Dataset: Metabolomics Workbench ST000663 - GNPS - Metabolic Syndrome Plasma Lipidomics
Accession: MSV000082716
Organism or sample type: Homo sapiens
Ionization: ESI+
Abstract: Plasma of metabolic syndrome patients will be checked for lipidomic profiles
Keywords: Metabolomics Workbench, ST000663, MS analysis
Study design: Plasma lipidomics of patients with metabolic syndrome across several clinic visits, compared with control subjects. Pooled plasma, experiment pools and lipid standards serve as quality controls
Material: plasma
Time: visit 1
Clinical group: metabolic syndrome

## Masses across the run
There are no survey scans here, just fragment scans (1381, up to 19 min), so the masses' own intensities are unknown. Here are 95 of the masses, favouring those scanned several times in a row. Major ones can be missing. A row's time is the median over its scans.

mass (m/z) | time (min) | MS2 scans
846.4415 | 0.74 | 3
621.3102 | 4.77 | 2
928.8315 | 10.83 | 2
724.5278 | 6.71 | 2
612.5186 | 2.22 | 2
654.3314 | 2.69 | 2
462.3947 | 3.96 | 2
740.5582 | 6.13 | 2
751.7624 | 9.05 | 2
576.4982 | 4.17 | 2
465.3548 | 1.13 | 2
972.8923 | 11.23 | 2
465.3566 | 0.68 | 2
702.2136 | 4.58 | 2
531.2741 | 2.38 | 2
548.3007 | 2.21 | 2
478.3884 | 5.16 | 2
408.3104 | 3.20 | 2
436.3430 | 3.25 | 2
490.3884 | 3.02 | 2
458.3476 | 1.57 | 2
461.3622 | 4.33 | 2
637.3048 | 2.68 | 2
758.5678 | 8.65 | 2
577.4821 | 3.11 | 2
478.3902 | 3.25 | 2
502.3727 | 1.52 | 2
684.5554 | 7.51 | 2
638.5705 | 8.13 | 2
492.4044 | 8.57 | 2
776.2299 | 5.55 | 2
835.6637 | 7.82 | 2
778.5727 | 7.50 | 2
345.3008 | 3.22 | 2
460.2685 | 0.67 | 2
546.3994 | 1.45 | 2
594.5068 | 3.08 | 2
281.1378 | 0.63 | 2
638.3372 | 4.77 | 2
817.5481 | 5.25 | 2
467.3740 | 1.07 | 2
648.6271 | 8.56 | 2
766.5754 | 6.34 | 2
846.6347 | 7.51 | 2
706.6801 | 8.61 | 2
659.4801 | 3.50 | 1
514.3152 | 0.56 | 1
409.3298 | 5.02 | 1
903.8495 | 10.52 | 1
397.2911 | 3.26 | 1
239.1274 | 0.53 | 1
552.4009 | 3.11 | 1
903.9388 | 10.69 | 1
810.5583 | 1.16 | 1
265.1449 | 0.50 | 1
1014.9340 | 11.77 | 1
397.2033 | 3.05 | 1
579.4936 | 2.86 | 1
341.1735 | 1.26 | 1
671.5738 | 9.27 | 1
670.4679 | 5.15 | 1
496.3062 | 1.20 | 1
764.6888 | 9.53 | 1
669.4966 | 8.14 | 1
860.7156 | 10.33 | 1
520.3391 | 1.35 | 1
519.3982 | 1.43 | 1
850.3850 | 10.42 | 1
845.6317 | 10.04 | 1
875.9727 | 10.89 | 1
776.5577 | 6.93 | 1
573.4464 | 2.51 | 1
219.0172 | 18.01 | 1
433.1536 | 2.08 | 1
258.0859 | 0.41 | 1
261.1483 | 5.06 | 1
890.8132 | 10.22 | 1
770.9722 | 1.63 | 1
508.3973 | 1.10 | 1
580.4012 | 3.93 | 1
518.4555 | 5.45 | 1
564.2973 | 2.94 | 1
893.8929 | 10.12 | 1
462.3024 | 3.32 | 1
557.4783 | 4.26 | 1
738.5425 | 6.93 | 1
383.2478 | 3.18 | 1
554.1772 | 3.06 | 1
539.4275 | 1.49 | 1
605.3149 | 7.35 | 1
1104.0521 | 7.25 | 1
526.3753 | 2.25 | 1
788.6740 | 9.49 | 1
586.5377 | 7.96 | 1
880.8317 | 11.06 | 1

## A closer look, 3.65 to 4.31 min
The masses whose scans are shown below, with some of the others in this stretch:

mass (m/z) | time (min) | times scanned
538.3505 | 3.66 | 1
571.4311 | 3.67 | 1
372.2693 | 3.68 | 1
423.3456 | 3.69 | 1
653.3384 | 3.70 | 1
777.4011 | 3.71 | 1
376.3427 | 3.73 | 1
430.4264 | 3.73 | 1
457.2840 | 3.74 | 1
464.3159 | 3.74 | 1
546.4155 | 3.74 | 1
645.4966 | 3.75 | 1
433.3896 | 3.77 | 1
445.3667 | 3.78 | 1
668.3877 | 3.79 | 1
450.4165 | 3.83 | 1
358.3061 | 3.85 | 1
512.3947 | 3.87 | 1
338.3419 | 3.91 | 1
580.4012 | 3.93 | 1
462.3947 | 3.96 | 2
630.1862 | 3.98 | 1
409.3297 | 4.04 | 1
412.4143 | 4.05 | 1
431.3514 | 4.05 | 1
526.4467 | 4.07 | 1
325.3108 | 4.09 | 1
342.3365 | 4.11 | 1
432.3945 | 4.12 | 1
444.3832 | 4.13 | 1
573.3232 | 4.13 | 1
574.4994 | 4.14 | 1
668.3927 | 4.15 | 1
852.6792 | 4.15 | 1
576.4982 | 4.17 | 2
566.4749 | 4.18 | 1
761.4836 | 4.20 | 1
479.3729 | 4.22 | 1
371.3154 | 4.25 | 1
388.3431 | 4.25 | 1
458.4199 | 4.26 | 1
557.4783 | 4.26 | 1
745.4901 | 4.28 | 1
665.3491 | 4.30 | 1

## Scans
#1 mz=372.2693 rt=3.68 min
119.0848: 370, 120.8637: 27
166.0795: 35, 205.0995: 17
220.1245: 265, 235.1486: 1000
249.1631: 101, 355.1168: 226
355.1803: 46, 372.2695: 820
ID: Formula candidates: C27H34N+ 0.78. Under C27H34N+: peaks explained: 249.1631 C19H21+, 235.1486 C18H19+, 119.0848 C9H11+.

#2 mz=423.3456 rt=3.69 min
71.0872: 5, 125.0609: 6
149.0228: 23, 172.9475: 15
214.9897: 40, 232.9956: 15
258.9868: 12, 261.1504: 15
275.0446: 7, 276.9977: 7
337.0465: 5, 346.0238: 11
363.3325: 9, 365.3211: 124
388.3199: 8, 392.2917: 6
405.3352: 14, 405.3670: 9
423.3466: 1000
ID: Ion formula C24H48NaO4+; adduct and structure open. Another ion of the same compound would help confirm this.

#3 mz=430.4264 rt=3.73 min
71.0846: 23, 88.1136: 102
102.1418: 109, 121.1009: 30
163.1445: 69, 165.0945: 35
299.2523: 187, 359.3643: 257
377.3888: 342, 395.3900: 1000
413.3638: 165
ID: Ion formula C26H56NO3+; adduct and structure open. A better scan would help confirm this.

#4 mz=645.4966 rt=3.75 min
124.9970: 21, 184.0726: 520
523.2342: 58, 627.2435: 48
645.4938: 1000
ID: Likely formula C35H69N2O6P ([M+H]+, ion C35H70N2O6P+). Likely class: Sphingolipids.
Peaks:
124.9970 = C4HN2O3+
184.0726 = C5H15NO4P+
645.4938 = C35H70N2O6P+ precursor

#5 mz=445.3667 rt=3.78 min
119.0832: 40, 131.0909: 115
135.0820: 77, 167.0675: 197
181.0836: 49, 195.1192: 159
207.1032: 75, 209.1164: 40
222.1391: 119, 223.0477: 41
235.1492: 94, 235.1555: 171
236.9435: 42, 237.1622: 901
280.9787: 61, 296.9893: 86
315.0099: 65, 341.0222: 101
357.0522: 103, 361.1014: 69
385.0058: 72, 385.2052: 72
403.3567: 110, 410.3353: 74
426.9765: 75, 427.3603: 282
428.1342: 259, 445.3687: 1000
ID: Best ion formula, uncertain: C29H49O3+.
Peaks:
207.1032 = C12H15O3+
209.1164 = C12H17O3+
222.1391 = C17H18+•
235.1492 = C18H19+
237.1622 = C18H21+
403.3567 = C27H47O2+ loss of C2H2O
427.3603 = C29H47O2+ loss of H2O
445.3687 = C29H49O3+ precursor

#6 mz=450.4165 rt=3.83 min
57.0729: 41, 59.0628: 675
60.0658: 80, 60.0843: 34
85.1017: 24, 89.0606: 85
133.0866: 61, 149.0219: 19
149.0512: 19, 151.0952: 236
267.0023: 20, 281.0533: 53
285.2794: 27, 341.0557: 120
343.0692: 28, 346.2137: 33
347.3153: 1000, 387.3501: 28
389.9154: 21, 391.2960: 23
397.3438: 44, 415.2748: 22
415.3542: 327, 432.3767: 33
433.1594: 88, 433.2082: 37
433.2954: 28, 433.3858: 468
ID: Fragments with one fitting formula: 133.0866 C6H13O3+, 89.0606 C4H9O2+.

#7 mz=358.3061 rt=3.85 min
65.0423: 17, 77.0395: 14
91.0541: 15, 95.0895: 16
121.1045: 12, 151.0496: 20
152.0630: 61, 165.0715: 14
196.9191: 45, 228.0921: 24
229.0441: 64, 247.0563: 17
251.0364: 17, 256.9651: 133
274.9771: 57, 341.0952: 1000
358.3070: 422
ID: Best ion formula, uncertain: C22H41NNaO+. Another ion of the same compound would help confirm this. Much of the strong signal is not assigned to this ion.

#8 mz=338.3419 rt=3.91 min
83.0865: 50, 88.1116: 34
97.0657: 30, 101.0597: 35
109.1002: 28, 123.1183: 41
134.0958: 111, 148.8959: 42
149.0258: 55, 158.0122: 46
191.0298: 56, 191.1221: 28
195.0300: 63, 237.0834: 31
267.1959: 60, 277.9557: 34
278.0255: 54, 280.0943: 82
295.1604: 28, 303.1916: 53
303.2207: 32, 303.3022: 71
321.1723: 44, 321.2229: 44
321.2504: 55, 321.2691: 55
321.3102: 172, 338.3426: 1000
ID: Best ion formula, uncertain: C22H44NO+. This spectrum alone may not be enough to confirm it.

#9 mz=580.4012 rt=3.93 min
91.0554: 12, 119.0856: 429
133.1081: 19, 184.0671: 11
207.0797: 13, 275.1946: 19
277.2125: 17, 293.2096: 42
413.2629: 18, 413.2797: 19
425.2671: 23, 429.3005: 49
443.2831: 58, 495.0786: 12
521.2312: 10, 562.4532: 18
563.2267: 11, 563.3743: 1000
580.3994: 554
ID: Neutral losses: NH3 to 563.3743. Fragments with one fitting formula: 119.0856 C9H11+.

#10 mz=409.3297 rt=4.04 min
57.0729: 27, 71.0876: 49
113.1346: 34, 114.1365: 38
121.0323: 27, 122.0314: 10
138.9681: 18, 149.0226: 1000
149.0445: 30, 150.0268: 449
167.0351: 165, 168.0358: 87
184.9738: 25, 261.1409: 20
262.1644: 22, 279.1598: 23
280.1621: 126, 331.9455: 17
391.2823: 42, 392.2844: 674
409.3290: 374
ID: Best ion formula, uncertain: C23H46NaO4+. Another ion of the same compound would help confirm this.

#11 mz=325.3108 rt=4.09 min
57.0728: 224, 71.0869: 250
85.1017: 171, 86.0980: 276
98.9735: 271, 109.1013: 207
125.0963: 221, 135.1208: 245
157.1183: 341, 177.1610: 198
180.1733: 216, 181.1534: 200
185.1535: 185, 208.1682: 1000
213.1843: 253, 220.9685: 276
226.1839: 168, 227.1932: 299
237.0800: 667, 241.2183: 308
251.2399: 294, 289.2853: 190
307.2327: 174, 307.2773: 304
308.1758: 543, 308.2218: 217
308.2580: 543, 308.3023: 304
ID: Fragments with one fitting formula: 109.1013 C8H13+, 85.1017 C6H13+.

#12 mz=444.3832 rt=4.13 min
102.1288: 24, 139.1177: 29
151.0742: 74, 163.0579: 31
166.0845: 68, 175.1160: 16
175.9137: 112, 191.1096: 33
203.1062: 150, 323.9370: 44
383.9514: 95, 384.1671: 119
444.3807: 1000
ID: Best ion formula, uncertain: C29H50NO2+. A better scan would help confirm this.

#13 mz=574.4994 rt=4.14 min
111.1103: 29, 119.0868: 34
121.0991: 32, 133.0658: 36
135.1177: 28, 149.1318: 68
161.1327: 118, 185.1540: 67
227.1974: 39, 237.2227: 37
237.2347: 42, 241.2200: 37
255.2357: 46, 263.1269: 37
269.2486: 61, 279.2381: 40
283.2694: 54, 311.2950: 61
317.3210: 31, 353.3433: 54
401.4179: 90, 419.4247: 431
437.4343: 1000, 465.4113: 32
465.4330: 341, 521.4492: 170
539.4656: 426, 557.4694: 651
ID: Best ion formula, uncertain: C33H68NO6+. A better scan would help confirm this.
Peaks:
149.1318 = C11H17+
161.1327 = C12H17+
185.1540 = C11H21O2+
269.2486 = C17H33O2+
311.2950 = C20H39O2+
353.3433 = C23H45O2+
437.4343 = C29H57O2+ loss of C4H11NO4
465.4330 = C30H57O3+
539.4656 = C33H63O5+ loss of H2O + NH3

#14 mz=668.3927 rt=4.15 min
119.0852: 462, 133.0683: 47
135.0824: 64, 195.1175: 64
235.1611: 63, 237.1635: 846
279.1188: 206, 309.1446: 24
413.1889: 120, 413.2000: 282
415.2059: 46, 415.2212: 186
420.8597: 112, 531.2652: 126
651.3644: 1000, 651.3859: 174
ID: Neutral losses: NH3 to 651.3644. Fragments with one fitting formula: 119.0852 C9H11+.

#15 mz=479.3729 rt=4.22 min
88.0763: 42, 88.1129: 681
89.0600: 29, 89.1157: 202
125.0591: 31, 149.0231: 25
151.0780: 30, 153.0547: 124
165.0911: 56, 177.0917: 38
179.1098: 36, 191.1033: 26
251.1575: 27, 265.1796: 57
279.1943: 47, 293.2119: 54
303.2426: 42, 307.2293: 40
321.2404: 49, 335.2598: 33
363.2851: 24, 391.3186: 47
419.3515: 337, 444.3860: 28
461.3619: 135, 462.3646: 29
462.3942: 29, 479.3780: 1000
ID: Neutral losses: H2O to 461.3619, C2H4O2 to 419.3515. Fragments with one fitting formula: 88.1129 C5H14N+, 88.0763 C4H10NO+.

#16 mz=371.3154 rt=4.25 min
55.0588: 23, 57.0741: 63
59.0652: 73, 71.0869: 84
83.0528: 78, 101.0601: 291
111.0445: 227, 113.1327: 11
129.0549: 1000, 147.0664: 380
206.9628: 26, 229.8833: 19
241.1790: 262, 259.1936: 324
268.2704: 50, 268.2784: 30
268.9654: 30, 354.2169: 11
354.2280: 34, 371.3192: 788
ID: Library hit: Di(2-ethylhexyl) adipate; C22H42O4; [M+H]+; CCCCC(CC)COC(=O)CCCCC(=O)OCC(CC)CCCC. Regioisomers cannot be ruled out by MS2.
Peaks:
101.0601 = C5H9O2+
111.0445 = C6H7O2+
129.0549 = C6H9O3+
147.0664 = C6H11O4+
241.1790 = C14H25O3+ from *C(=O)CCCCC(=O)OCC(CC)CCCC
371.3192 = C22H43O4+ precursor

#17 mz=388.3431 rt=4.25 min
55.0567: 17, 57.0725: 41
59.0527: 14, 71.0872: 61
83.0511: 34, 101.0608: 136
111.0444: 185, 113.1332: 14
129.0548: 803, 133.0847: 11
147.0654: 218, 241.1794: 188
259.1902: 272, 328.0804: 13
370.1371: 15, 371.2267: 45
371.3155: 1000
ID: Comes out with scan 16, and together they fit one molecule, C22H42O4, as [M+H]+ there and [M+NH4]+ here. Likely Di(2-ethylhexyl) adipate, CCCCC(CC)COC(=O)CCCCC(=O)OCC(CC)CCCC or a close isomer (C22H42O4, [M+NH4]+).
Chance of each structure for C22H42O4 [M+NH4]+:
45% Di(2-ethylhexyl) adipate, CCCCC(CC)COC(=O)CCCCC(=O)OCC(CC)CCCC
7% Dioctyl adipate, CCCCCCCCOC(=O)CCCCC(=O)OCCCCCCCC
48% something else
Peaks:
101.0608 = C5H9O2+
111.0444 = C6H7O2+
129.0548 = C6H9O3+
147.0654 = C6H11O4+
259.1902 = C14H27O4+ loss of C8H19N
371.3155 = C22H43O4+ loss of NH3

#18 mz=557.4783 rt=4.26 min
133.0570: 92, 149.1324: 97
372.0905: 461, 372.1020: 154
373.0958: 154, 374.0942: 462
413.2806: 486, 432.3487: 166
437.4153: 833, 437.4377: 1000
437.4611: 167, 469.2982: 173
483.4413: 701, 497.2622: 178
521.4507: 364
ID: Best ion formula, uncertain: C33H65O6+. A better scan would help confirm this.

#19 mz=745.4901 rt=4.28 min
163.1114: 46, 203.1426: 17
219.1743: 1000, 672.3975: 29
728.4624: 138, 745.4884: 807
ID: [M+NH4]+ of C44H61N3O6; best candidate, uncertain: CC(C)(C)c1cc(Cn2c(=O)n(Cc3cc(C(C)(C)C)c(O)c(C(C)(C)C)c3)c(=O)n(Cc3cc(C(C)(C)C)c(O)c(C(C)(C)C)c3)c2=O)ccc1O.
Chance of each structure for C44H61N3O6 [M+NH4]+:
67% CC(C)(C)c1cc(Cn2c(=O)n(Cc3cc(C(C)(C)C)c(O)c(C(C)(C)C)c3)c(=O)n(Cc3cc(C(C)(C)C)c(O)c(C(C)(C)C)c3)c2=O)ccc1O
33% something else
Peaks:
163.1114 = C11H15O+
219.1743 = C15H23O+
728.4624 = C44H62N3O6+ loss of NH3
745.4884 = C44H65N4O6+ precursor

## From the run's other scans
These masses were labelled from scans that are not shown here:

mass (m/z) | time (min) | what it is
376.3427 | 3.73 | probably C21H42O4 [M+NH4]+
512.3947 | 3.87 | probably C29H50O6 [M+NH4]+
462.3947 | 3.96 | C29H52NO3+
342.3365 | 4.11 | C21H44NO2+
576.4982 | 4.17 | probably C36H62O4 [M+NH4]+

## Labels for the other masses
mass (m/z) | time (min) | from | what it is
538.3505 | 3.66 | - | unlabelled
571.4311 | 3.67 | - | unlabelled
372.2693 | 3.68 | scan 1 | unlabelled
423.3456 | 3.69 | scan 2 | probably C24H48NaO4+
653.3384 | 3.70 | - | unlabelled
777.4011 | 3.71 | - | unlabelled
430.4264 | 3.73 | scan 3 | probably C26H56NO3+
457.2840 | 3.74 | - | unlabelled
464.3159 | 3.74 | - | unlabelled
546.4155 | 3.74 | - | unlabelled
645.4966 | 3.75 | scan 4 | probably C35H69N2O6P [M+H]+
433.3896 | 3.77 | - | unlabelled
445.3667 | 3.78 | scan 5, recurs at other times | tentatively C29H49O3+ (perhaps background, or a peak's tail)
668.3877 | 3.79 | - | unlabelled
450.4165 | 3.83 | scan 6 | unlabelled
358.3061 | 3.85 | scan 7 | tentatively C22H41NNaO+ (the spectrum may be mixed)
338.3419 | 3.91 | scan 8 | tentatively C22H44NO+
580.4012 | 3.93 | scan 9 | unlabelled
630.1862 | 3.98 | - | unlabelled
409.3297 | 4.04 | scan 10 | tentatively C23H46NaO4+
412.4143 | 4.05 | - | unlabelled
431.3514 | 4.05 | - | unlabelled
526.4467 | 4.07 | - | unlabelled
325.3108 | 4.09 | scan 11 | unlabelled
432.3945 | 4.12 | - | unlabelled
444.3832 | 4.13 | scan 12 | tentatively C29H50NO2+
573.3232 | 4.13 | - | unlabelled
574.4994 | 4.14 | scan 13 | tentatively C33H68NO6+
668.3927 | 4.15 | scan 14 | unlabelled
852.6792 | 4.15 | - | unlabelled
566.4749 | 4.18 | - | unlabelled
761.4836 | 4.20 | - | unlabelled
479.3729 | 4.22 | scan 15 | unlabelled
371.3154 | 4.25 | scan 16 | putatively Di(2-ethylhexyl) adipate, C22H42O4 [M+H]+, usually a lab contaminant
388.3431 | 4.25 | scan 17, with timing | probably [M+NH4]+ of the molecule that gives 371.3154 (putatively Di(2-ethylhexyl) adipate), usually a lab contaminant
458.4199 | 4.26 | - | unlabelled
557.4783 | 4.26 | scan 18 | tentatively C33H65O6+
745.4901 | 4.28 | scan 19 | tentatively CC(C)(C)c1cc(Cn2c(=O)n(Cc3cc(C(C)(C)C)c(O)c(C(C)(C)C)c3)c(=O)n(Cc3cc(C(C)(C)C)c(O)c(C(C)(C)C)c3)c2=O)ccc1O, C44H61N3O6 [M+NH4]+, usually a lab contaminant
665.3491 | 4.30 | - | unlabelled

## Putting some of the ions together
- At 4.25 min, 2 masses probably come from one molecule, putatively Di(2-ethylhexyl) adipate (C22H42O4), usually a lab contaminant: 371.3154 [M+H]+ and 388.3431 [M+NH4]+.